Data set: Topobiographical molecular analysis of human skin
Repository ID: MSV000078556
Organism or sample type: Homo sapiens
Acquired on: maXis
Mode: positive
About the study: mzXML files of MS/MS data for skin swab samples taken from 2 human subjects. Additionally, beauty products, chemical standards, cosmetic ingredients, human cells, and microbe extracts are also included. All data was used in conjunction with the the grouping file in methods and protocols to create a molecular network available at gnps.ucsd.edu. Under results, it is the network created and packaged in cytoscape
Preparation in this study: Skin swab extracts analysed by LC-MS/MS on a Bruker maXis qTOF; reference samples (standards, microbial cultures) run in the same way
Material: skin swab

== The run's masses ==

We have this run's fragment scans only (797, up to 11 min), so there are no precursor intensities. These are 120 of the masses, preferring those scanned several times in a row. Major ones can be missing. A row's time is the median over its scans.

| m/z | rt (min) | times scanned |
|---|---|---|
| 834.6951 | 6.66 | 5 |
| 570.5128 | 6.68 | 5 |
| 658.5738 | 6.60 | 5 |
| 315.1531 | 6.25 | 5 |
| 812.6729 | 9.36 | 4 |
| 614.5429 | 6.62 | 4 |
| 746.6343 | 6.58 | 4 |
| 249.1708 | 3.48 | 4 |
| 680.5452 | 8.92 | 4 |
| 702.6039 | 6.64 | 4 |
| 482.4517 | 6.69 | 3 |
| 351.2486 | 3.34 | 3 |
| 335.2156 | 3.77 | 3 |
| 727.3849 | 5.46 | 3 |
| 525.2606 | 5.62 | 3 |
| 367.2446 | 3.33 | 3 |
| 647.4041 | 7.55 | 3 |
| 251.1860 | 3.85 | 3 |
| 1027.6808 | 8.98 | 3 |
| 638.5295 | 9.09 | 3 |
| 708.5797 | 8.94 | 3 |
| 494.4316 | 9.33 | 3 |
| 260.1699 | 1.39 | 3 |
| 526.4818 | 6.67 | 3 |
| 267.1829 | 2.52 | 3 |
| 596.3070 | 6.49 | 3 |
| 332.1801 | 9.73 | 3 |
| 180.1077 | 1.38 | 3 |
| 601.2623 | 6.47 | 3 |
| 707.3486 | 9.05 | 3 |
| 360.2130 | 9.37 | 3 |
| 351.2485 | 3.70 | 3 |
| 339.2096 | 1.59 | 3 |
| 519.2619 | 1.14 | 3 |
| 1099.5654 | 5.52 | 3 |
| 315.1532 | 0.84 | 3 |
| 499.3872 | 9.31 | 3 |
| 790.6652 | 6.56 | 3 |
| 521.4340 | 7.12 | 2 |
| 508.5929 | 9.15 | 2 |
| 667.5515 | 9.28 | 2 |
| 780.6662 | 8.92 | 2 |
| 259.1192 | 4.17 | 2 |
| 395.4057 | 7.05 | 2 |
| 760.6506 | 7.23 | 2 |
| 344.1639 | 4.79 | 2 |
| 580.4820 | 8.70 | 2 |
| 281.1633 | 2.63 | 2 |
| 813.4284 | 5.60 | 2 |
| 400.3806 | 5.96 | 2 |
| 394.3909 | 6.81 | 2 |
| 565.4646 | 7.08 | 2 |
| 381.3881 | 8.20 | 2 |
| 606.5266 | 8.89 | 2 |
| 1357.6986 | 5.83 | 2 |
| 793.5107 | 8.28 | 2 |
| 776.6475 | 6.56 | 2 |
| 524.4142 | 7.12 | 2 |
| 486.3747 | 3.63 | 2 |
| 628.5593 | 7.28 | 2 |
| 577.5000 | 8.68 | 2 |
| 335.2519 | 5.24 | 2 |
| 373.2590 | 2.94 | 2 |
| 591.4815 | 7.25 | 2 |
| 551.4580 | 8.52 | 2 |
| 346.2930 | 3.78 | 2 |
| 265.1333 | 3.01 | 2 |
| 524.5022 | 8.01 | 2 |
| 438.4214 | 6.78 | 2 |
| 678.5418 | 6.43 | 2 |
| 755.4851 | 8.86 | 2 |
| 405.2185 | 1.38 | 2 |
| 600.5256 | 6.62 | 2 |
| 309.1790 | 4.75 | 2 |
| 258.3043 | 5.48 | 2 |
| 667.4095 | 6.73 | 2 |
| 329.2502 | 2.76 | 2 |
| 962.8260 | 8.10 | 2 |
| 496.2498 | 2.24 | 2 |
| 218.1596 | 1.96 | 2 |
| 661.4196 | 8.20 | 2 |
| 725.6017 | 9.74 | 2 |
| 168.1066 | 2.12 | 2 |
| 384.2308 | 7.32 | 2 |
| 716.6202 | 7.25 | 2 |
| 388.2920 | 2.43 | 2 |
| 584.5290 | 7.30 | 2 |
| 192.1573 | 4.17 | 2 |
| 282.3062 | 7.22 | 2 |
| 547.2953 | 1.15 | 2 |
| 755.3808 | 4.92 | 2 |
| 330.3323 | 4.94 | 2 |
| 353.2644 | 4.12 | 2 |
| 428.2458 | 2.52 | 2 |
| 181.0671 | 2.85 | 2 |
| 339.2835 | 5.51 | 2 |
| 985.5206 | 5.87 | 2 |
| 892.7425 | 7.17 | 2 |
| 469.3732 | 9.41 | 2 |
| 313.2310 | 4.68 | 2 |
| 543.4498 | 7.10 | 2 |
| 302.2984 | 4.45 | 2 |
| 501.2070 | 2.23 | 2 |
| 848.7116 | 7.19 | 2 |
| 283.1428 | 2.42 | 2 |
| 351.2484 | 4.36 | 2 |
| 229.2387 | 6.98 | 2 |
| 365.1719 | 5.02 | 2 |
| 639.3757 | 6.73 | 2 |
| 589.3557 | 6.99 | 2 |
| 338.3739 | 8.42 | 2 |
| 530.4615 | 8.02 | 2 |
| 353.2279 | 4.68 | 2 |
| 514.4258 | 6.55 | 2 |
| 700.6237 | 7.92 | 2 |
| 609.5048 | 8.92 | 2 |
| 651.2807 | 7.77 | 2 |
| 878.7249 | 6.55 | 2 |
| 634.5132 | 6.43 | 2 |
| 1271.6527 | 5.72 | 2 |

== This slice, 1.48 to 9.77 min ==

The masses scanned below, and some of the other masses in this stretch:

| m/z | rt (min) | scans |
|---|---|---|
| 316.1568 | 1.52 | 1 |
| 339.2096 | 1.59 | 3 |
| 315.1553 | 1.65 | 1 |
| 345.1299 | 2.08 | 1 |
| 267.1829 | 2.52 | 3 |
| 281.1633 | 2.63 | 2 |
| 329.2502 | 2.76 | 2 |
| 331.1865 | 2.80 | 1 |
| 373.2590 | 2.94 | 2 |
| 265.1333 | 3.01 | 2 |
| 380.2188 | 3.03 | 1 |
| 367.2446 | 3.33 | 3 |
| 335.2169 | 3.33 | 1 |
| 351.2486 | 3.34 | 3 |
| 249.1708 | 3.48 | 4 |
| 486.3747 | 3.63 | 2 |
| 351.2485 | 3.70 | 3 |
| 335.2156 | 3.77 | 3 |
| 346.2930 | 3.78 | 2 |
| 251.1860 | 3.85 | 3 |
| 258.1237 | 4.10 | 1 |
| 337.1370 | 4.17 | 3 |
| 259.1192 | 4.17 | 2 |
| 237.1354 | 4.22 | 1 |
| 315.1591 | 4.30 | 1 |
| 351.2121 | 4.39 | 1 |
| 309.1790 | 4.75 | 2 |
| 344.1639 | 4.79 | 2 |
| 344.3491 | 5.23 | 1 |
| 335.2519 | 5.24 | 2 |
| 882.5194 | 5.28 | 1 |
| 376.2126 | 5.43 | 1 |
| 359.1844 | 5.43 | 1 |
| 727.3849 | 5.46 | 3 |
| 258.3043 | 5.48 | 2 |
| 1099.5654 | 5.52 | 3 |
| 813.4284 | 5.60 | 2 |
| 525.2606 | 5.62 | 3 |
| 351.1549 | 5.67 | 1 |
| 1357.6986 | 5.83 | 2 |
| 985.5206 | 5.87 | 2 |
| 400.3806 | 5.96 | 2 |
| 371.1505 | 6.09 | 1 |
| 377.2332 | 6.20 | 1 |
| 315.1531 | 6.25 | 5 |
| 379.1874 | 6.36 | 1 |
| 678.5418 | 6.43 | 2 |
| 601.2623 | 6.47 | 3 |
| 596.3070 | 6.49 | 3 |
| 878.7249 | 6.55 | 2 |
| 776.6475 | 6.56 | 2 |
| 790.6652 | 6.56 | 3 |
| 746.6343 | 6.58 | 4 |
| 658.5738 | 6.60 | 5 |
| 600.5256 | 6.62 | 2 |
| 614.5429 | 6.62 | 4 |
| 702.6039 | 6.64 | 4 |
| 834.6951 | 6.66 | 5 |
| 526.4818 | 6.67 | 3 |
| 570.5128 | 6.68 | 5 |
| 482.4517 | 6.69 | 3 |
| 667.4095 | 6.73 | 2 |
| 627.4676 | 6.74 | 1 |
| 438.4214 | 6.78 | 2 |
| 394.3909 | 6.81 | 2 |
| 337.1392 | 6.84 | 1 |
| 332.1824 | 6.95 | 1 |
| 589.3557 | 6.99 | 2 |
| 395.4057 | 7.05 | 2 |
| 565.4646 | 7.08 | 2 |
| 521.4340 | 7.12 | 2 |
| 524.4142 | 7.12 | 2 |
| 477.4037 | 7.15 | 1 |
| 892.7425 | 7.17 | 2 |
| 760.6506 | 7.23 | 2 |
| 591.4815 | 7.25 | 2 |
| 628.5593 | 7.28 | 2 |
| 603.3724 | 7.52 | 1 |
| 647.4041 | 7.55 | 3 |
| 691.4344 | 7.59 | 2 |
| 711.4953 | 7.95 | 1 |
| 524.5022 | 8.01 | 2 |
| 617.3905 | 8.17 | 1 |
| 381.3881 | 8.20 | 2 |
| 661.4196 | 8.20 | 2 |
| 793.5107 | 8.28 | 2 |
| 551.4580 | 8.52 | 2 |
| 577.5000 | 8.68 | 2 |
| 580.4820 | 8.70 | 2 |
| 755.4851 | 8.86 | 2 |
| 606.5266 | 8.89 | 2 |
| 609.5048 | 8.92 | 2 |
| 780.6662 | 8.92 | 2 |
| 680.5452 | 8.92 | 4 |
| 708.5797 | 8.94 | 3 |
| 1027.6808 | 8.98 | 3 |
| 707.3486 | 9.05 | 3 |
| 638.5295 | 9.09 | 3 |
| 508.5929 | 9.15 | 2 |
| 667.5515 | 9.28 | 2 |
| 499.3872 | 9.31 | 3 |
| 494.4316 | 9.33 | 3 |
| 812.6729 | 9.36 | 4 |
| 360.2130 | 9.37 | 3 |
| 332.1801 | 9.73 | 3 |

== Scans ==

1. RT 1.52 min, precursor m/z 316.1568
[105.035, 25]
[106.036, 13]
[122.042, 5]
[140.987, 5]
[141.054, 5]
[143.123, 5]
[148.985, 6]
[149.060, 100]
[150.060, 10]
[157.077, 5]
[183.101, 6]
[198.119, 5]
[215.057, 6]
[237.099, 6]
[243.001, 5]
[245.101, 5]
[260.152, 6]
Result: Tentative composition C18H22NO4+.
Peak assignments: 183.101 C10H15O3+ | 149.060 C9H9O2+ | 141.054 C7H9O3+ | 105.035 C7H5O+

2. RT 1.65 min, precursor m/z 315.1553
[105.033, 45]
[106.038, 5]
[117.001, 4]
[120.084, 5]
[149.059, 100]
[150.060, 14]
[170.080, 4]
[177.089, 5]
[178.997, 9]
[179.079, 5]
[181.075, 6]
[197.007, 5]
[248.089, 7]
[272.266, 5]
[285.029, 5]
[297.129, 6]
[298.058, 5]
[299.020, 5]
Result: Tentative composition C19H23O4+. A better scan would help confirm this.
Peak assignments: 177.089 C11H13O2+ | 149.059 C9H9O2+ | 105.033 C7H5O+

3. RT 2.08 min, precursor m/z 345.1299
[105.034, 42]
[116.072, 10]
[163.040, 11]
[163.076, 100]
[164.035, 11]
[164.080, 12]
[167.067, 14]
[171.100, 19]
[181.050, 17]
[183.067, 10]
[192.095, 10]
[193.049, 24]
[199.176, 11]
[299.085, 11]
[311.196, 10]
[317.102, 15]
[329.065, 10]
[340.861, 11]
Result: Tentative composition C19H21O6+. A better scan would help confirm this.
Peak assignments: 317.102 C17H17O6+ (loss of C2H4) | 193.049 C10H9O4+ | 181.050 C9H9O4+ | 171.100 C9H15O3+ | 163.076 C10H11O2+ | 163.040 C9H7O3+ | 105.034 C7H5O+

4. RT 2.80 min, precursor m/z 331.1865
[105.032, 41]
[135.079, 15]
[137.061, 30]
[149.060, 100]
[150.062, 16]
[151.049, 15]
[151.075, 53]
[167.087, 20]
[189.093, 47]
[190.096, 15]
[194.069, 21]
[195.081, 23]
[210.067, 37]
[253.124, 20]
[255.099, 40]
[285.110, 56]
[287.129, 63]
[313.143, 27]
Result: Tentative composition C20H27O4+. A better scan would help confirm this.

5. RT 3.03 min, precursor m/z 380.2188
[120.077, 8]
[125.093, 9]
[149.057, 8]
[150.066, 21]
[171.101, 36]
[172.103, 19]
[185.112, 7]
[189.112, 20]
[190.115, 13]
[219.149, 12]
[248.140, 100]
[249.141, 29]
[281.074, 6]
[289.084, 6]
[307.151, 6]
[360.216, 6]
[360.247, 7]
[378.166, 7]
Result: Tentative composition C19H30N3O5+. A better scan would help confirm this.
Peak assignments: 307.151 C17H23O5+ (loss of C2H7N3) | 219.149 C13H19N2O+ | 189.112 C9H17O4+ | 171.101 C9H15O3+ | 150.066 C7H8N3O+

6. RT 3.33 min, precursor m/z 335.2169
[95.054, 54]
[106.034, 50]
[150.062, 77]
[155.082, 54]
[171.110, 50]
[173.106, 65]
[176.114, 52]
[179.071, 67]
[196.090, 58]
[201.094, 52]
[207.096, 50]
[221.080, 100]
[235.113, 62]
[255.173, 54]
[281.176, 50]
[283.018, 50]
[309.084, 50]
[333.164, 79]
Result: Tentative composition C18H32NaO4+. This ion alone may not settle the call.

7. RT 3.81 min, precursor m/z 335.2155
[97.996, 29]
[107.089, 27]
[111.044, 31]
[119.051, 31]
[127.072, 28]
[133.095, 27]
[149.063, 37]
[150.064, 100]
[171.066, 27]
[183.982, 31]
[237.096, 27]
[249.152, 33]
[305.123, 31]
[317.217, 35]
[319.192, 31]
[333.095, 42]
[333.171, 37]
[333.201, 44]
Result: Tentative composition C18H32NaO4+. This ion alone may not settle the call.

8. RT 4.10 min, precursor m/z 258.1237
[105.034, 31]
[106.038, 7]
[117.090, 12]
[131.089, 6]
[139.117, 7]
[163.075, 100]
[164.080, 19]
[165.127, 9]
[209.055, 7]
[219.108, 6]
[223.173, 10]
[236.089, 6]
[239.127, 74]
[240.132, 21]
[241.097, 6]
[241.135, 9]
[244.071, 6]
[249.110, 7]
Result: Tentative composition C14H16N3O2+.

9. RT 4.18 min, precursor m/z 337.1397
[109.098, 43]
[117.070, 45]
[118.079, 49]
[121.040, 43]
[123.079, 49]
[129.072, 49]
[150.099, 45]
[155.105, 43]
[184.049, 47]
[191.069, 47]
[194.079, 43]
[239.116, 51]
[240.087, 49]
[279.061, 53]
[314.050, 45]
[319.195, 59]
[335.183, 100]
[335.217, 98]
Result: Tentative composition C19H22NaO4+. This ion alone may not settle the call.

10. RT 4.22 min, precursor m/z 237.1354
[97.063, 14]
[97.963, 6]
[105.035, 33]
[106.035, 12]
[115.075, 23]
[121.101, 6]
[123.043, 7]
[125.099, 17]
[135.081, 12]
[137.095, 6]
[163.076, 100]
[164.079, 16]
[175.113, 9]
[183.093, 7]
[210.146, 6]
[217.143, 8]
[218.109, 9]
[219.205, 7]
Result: Tentative composition C11H17N4O2+.
Peak assignments: 137.095 C9H13O+ | 135.081 C9H11O+ | 123.043 C7H7O2+ | 121.101 C9H13+ | 115.075 C6H11O2+ | 105.035 C7H5O+

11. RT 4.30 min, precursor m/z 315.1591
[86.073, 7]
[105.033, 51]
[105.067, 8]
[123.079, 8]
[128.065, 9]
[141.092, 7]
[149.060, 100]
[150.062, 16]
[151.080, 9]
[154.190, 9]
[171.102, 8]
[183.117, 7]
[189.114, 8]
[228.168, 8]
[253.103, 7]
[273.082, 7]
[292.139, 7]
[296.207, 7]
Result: Likely formula C19H22O4 ([M+H]+, ion C19H23O4+).
Peak assignments: 183.117 C14H15+ | 171.102 C9H15O3+ | 149.060 C9H9O2+ | 141.092 C8H13O2+ | 123.079 C8H11O+ | 105.033 C7H5O+

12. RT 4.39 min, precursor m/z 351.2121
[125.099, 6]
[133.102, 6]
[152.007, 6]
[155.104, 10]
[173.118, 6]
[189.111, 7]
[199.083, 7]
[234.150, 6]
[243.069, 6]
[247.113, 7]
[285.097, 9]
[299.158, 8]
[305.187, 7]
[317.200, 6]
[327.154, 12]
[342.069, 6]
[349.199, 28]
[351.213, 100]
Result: Tentative composition C18H32NaO5+. This ion alone may not settle the call.

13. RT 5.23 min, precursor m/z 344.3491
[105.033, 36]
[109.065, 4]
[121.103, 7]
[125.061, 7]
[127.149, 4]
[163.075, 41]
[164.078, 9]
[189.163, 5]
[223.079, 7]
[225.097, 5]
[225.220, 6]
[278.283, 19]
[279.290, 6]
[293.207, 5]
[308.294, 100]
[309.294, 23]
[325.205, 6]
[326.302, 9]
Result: Tentative composition C21H46NO2+. A better scan would help confirm this. Some main peaks are unassigned, so the spectrum may be mixed.

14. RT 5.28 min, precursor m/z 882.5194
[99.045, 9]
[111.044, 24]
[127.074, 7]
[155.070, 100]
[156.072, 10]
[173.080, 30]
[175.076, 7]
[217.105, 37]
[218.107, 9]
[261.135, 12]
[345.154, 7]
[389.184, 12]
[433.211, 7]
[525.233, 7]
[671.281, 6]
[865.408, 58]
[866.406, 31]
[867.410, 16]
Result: Tentative composition C46H76NO15+.
Peak assignments: 671.281 C32H47O15+ | 525.233 C26H37O11+ | 433.211 C31H29O2+ | 389.184 C29H25O+ | 345.154 C16H25O8+ | 217.105 C10H17O5+ | 175.076 C11H11O2+ | 173.080 C8H13O4+ | 155.070 C8H11O3+ | 127.074 C7H11O2+ | 111.044 C6H7O2+ | 99.045 C5H7O2+

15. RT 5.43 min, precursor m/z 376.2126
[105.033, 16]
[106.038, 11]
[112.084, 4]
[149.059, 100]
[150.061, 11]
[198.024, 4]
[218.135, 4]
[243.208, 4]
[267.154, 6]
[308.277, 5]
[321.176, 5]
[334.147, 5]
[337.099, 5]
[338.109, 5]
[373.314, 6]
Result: Tentative composition C21H30NO5+.
Peak assignments: 243.208 C18H27+ | 218.135 C10H20NO4+ | 149.059 C9H9O2+ | 105.033 C7H5O+

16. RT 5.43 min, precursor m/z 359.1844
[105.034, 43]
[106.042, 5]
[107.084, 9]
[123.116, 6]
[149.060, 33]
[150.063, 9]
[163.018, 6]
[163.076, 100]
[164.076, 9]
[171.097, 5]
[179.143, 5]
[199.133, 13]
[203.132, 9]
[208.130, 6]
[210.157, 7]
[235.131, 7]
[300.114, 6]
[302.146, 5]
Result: Composition C21H27O5+; not identified further.
Peak assignments: 235.131 C14H19O3+ | 199.133 C11H19O3+ | 179.143 C12H19O+ | 163.076 C10H11O2+ | 149.060 C9H9O2+ | 123.116 C9H15+ | 107.084 C8H11+ | 105.034 C7H5O+

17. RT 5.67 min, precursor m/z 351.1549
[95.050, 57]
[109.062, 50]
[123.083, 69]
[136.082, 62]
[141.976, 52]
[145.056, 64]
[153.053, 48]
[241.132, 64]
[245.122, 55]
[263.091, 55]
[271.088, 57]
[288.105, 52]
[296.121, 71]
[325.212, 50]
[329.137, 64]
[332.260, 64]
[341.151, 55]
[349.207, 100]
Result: Tentative composition C20H24NaO4+. This ion alone may not settle the call.

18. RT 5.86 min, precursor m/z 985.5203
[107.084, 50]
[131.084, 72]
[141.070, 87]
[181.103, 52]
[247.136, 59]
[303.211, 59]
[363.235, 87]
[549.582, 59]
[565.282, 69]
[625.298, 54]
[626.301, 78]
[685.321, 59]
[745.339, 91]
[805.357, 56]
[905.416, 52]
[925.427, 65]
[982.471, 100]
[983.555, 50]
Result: Tentative composition C51H78NaO17+. This ion alone may not settle the call.
Peak assignments: 363.235 C18H35O7+ | 303.211 C23H27+ | 141.070 C11H9+

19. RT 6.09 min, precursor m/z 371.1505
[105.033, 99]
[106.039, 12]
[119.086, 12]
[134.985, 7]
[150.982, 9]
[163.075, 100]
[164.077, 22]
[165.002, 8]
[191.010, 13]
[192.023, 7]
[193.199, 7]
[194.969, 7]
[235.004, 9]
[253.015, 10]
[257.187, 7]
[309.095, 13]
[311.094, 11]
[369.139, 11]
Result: Tentative composition C21H23O6+. A better scan would help confirm this.
Peak assignments: 163.075 C10H11O2+ | 119.086 C9H11+ | 105.033 C7H5O+

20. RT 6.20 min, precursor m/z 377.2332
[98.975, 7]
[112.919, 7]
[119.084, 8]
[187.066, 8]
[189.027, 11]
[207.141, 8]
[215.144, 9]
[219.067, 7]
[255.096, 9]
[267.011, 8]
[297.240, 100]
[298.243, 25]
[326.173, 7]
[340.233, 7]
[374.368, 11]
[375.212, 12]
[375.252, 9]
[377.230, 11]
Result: Tentative composition C22H33O5+.

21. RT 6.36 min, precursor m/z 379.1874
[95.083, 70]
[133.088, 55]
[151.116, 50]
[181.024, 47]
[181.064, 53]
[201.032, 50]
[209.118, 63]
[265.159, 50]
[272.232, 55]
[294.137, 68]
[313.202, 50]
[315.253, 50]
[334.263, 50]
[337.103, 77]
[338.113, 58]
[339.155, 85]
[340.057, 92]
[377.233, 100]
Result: Composition C22H28NaO4+; not identified further. This ion alone may not settle the call.

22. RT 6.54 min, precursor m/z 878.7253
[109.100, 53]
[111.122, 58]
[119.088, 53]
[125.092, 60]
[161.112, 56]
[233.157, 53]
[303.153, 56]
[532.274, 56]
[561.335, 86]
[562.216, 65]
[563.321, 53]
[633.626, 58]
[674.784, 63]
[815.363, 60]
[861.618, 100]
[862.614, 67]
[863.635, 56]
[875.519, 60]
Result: Tentative composition C56H96NO6+.

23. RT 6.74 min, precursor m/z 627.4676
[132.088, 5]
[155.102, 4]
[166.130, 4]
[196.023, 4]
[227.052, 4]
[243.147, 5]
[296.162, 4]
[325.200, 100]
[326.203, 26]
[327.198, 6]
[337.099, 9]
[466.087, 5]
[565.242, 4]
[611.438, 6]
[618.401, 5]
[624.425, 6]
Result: [M+H]+ of C32H66O11; a weak lead is CCCCCCCCCCCCOCCOCCOCCOCCOCCOCCOCCOCCOCCOCCO or something close to it. A better scan would help confirm this.
Peak assignments: 611.438 C31H63O11+ (loss of CH4) | 327.198 C14H31O8+ | 325.200 C18H29O5+ | 227.052 C10H11O6+

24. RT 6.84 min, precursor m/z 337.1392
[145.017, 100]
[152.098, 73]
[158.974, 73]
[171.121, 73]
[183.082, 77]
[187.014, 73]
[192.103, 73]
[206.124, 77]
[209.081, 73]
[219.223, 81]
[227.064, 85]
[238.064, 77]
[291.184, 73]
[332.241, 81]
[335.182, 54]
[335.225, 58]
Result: Tentative composition C19H22NaO4+. This ion alone may not settle the call.

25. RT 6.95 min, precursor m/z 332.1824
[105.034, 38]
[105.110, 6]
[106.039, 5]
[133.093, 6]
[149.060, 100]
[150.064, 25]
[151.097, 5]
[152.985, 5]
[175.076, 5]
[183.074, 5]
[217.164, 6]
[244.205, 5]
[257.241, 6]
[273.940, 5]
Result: Tentative composition C19H26NO4+. A better scan would help confirm this.
Peak assignments: 244.205 C17H26N+ (loss of C2O4) | 175.076 C11H11O2+ | 151.097 C6H15O4+ | 149.060 C9H9O2+ | 105.034 C7H5O+

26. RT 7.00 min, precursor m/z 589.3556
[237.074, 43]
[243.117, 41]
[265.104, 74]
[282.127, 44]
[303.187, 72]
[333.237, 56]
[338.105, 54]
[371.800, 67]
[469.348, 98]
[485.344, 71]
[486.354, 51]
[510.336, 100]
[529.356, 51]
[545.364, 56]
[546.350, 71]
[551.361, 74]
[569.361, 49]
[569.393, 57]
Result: Tentative composition C27H57O11S+. This ion alone may not settle the call.

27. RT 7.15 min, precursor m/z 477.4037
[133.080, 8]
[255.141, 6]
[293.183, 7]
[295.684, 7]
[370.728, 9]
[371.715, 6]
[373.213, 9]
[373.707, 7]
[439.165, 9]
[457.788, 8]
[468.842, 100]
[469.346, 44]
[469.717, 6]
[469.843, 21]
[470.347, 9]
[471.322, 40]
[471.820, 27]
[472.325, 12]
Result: Tentative composition C27H54N2NaO3+. This ion alone may not settle the call. Some main peaks are unassigned, so the spectrum may be mixed.

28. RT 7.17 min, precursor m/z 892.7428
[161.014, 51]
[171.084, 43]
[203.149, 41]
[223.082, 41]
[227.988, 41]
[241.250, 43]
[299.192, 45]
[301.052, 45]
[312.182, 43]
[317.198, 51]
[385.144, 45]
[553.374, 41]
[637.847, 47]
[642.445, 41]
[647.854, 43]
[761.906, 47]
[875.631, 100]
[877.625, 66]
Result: Tentative composition C57H98NO6+. A better scan would help confirm this.

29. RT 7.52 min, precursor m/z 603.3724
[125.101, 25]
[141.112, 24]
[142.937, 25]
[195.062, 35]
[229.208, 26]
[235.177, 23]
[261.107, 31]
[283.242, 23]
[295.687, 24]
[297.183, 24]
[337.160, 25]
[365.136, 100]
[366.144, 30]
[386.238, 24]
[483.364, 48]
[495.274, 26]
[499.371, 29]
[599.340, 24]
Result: Tentative composition C28H59O11S+. This ion alone may not settle the call.

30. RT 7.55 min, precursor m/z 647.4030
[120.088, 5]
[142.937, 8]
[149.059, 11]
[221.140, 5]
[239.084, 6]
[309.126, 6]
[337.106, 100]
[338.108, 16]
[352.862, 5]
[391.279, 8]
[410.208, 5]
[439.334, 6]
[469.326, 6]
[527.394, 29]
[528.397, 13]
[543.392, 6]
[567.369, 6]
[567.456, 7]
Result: Tentative composition C30H63O12S+. This ion alone may not settle the call.

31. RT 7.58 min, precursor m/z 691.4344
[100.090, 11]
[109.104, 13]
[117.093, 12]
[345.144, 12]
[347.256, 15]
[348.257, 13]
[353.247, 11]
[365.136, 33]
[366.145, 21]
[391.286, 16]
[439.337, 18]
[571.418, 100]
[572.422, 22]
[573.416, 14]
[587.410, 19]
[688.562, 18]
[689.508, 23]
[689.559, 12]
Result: Tentative composition C32H67O13S+. This ion alone may not settle the call.

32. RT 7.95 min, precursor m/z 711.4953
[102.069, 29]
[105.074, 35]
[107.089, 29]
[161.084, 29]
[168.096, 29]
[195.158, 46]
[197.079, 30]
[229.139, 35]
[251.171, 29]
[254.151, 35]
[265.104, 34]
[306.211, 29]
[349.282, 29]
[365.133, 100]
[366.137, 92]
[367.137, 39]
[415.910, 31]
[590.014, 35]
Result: Tentative composition C38H73NaO8P+. This ion alone may not settle the call.

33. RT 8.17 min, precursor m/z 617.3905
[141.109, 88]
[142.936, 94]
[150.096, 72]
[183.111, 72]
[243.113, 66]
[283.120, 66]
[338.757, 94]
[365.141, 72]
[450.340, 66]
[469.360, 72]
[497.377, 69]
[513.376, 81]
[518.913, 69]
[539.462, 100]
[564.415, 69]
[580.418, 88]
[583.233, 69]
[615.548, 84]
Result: Tentative composition C29H61O11S+. This ion alone may not settle the call.

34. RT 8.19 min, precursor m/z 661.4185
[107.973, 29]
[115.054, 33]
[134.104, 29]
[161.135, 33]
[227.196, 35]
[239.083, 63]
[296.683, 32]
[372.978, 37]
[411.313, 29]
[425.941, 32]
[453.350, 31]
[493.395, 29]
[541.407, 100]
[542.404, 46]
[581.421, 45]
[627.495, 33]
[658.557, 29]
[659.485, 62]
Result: Tentative composition C31H65O12S+. This ion alone may not settle the call.

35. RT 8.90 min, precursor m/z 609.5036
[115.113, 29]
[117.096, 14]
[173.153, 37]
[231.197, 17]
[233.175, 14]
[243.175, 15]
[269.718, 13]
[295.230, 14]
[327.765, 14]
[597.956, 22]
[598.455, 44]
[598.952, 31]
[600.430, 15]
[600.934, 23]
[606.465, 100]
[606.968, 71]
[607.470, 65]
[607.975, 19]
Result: Tentative composition C32H69N2O8+. This ion alone may not settle the call. Some main peaks are unassigned, so the spectrum may be mixed.

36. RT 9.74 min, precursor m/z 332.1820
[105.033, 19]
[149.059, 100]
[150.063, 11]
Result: Tentative composition C19H26NO4+. A better scan would help confirm this.
Peak assignments: 149.059 C9H9O2+ | 105.033 C7H5O+

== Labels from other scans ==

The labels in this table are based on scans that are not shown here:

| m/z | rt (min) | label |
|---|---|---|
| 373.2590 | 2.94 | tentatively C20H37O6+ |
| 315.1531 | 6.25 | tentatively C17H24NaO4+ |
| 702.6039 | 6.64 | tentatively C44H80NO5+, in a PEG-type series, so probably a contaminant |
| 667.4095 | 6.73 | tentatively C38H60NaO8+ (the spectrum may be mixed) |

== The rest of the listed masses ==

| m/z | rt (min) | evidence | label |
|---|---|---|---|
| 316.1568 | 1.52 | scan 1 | tentatively C18H22NO4+ |
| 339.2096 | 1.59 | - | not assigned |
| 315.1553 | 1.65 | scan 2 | tentatively C19H23O4+ |
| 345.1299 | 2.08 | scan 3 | tentatively C19H21O6+ |
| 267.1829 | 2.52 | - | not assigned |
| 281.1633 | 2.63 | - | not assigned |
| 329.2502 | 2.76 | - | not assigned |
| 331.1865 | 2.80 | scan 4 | tentatively C20H27O4+ |
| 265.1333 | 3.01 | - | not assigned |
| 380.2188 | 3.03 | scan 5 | tentatively C19H30N3O5+ |
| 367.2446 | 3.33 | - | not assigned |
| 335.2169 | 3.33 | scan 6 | tentatively C18H32NaO4+ |
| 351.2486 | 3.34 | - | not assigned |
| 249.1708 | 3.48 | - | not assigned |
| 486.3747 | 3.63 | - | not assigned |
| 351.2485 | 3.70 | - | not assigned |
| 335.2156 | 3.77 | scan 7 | tentatively C18H32NaO4+ |
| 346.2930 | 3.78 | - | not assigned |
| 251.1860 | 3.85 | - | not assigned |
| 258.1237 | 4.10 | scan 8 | tentatively C14H16N3O2+ |
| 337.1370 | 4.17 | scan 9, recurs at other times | tentatively C19H22NaO4+ (perhaps background, or a peak's tail) |
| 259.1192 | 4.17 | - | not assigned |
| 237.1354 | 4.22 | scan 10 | tentatively C11H17N4O2+ |
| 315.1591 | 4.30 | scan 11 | probably C19H22O4 [M+H]+ |
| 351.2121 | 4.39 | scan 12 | tentatively C18H32NaO5+ |
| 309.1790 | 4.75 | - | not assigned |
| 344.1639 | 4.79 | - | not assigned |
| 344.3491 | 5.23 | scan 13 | tentatively C21H46NO2+ (the spectrum may be mixed) |
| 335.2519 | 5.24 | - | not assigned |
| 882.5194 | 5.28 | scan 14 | tentatively C46H76NO15+ |
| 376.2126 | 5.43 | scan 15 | tentatively C21H30NO5+ |
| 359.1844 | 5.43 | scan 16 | C21H27O5+ |
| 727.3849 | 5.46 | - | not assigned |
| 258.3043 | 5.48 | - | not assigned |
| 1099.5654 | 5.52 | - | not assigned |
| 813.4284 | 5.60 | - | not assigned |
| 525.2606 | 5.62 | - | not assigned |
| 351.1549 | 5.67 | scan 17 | tentatively C20H24NaO4+ |
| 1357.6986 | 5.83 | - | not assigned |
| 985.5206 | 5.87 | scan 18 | tentatively C51H78NaO17+ |
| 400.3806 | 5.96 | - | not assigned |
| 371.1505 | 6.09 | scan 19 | tentatively C21H23O6+ |
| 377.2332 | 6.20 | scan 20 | tentatively C22H33O5+ |
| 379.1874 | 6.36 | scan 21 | probably C22H28NaO4+ |
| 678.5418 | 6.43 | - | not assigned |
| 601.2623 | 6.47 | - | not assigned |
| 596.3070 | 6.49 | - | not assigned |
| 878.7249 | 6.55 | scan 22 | tentatively C56H96NO6+, in a PEG-type series, so probably a contaminant |
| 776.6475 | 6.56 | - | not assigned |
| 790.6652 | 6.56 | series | probably a PEG-type polymer or detergent, one of a series with steps of C2H4O |
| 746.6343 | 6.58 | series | probably a PEG-type polymer or detergent, one of a series with steps of C2H4O |
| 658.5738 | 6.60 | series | probably a PEG-type polymer or detergent, one of a series with steps of C2H4O |
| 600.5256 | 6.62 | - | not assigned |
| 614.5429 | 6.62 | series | probably a PEG-type polymer or detergent, one of a series with steps of C2H4O |
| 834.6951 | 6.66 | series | probably a PEG-type polymer or detergent, one of a series with steps of C2H4O |
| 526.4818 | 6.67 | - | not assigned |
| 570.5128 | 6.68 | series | probably a PEG-type polymer or detergent, one of a series with steps of C2H4O |
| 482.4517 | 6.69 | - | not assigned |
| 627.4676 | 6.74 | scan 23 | tentatively CCCCCCCCCCCCOCCOCCOCCOCCOCCOCCOCCOCCOCCOCCO or an isomer, C32H66O11 [M+H]+, usually a lab contaminant |
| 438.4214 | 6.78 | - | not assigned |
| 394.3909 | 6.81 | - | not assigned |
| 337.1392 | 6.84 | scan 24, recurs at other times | tentatively C19H22NaO4+ (perhaps background, or a peak's tail) |
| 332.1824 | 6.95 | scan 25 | tentatively C19H26NO4+ |
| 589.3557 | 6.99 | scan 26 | tentatively C27H57O11S+ |
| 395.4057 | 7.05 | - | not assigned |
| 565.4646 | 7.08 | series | probably a PEG-type polymer or detergent, one of a series with steps of C2H4O |
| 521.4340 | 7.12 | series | probably a PEG-type polymer or detergent, one of a series with steps of C2H4O |
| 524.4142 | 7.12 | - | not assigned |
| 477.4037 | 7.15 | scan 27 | tentatively C27H54N2NaO3+ (the spectrum may be mixed) |
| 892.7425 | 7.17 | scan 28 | tentatively C57H98NO6+, in a PEG-type series, so probably a contaminant |
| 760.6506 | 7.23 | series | probably a PEG-type polymer or detergent, one of a series with steps of C2H4O |
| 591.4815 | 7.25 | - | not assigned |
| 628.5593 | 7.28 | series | probably a PEG-type polymer or detergent, one of a series with steps of C2H4O |
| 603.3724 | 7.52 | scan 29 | tentatively C28H59O11S+ |
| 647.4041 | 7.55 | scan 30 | tentatively C30H63O12S+ |
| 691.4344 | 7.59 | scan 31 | tentatively C32H67O13S+ |
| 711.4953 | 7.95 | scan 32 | tentatively C38H73NaO8P+ |
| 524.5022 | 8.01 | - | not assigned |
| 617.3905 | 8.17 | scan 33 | tentatively C29H61O11S+, in a PEG-type series, so probably a contaminant |
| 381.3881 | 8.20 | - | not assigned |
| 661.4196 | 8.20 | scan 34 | tentatively C31H65O12S+, in a PEG-type series, so probably a contaminant |
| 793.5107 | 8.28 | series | probably a PEG-type polymer or detergent, one of a series with steps of C2H4O |
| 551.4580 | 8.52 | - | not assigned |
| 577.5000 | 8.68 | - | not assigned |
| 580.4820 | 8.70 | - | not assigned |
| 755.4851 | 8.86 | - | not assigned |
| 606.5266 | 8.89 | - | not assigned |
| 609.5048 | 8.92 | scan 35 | tentatively C32H69N2O8+ (the spectrum may be mixed) |
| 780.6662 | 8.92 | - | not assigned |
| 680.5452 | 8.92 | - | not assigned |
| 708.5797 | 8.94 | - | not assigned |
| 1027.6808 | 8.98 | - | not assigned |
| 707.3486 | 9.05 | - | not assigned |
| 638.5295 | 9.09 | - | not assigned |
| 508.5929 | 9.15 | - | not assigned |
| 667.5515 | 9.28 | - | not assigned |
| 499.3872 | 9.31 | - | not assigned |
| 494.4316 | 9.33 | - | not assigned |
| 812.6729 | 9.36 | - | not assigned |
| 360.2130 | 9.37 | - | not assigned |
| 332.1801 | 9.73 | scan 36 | tentatively C19H26NO4+ |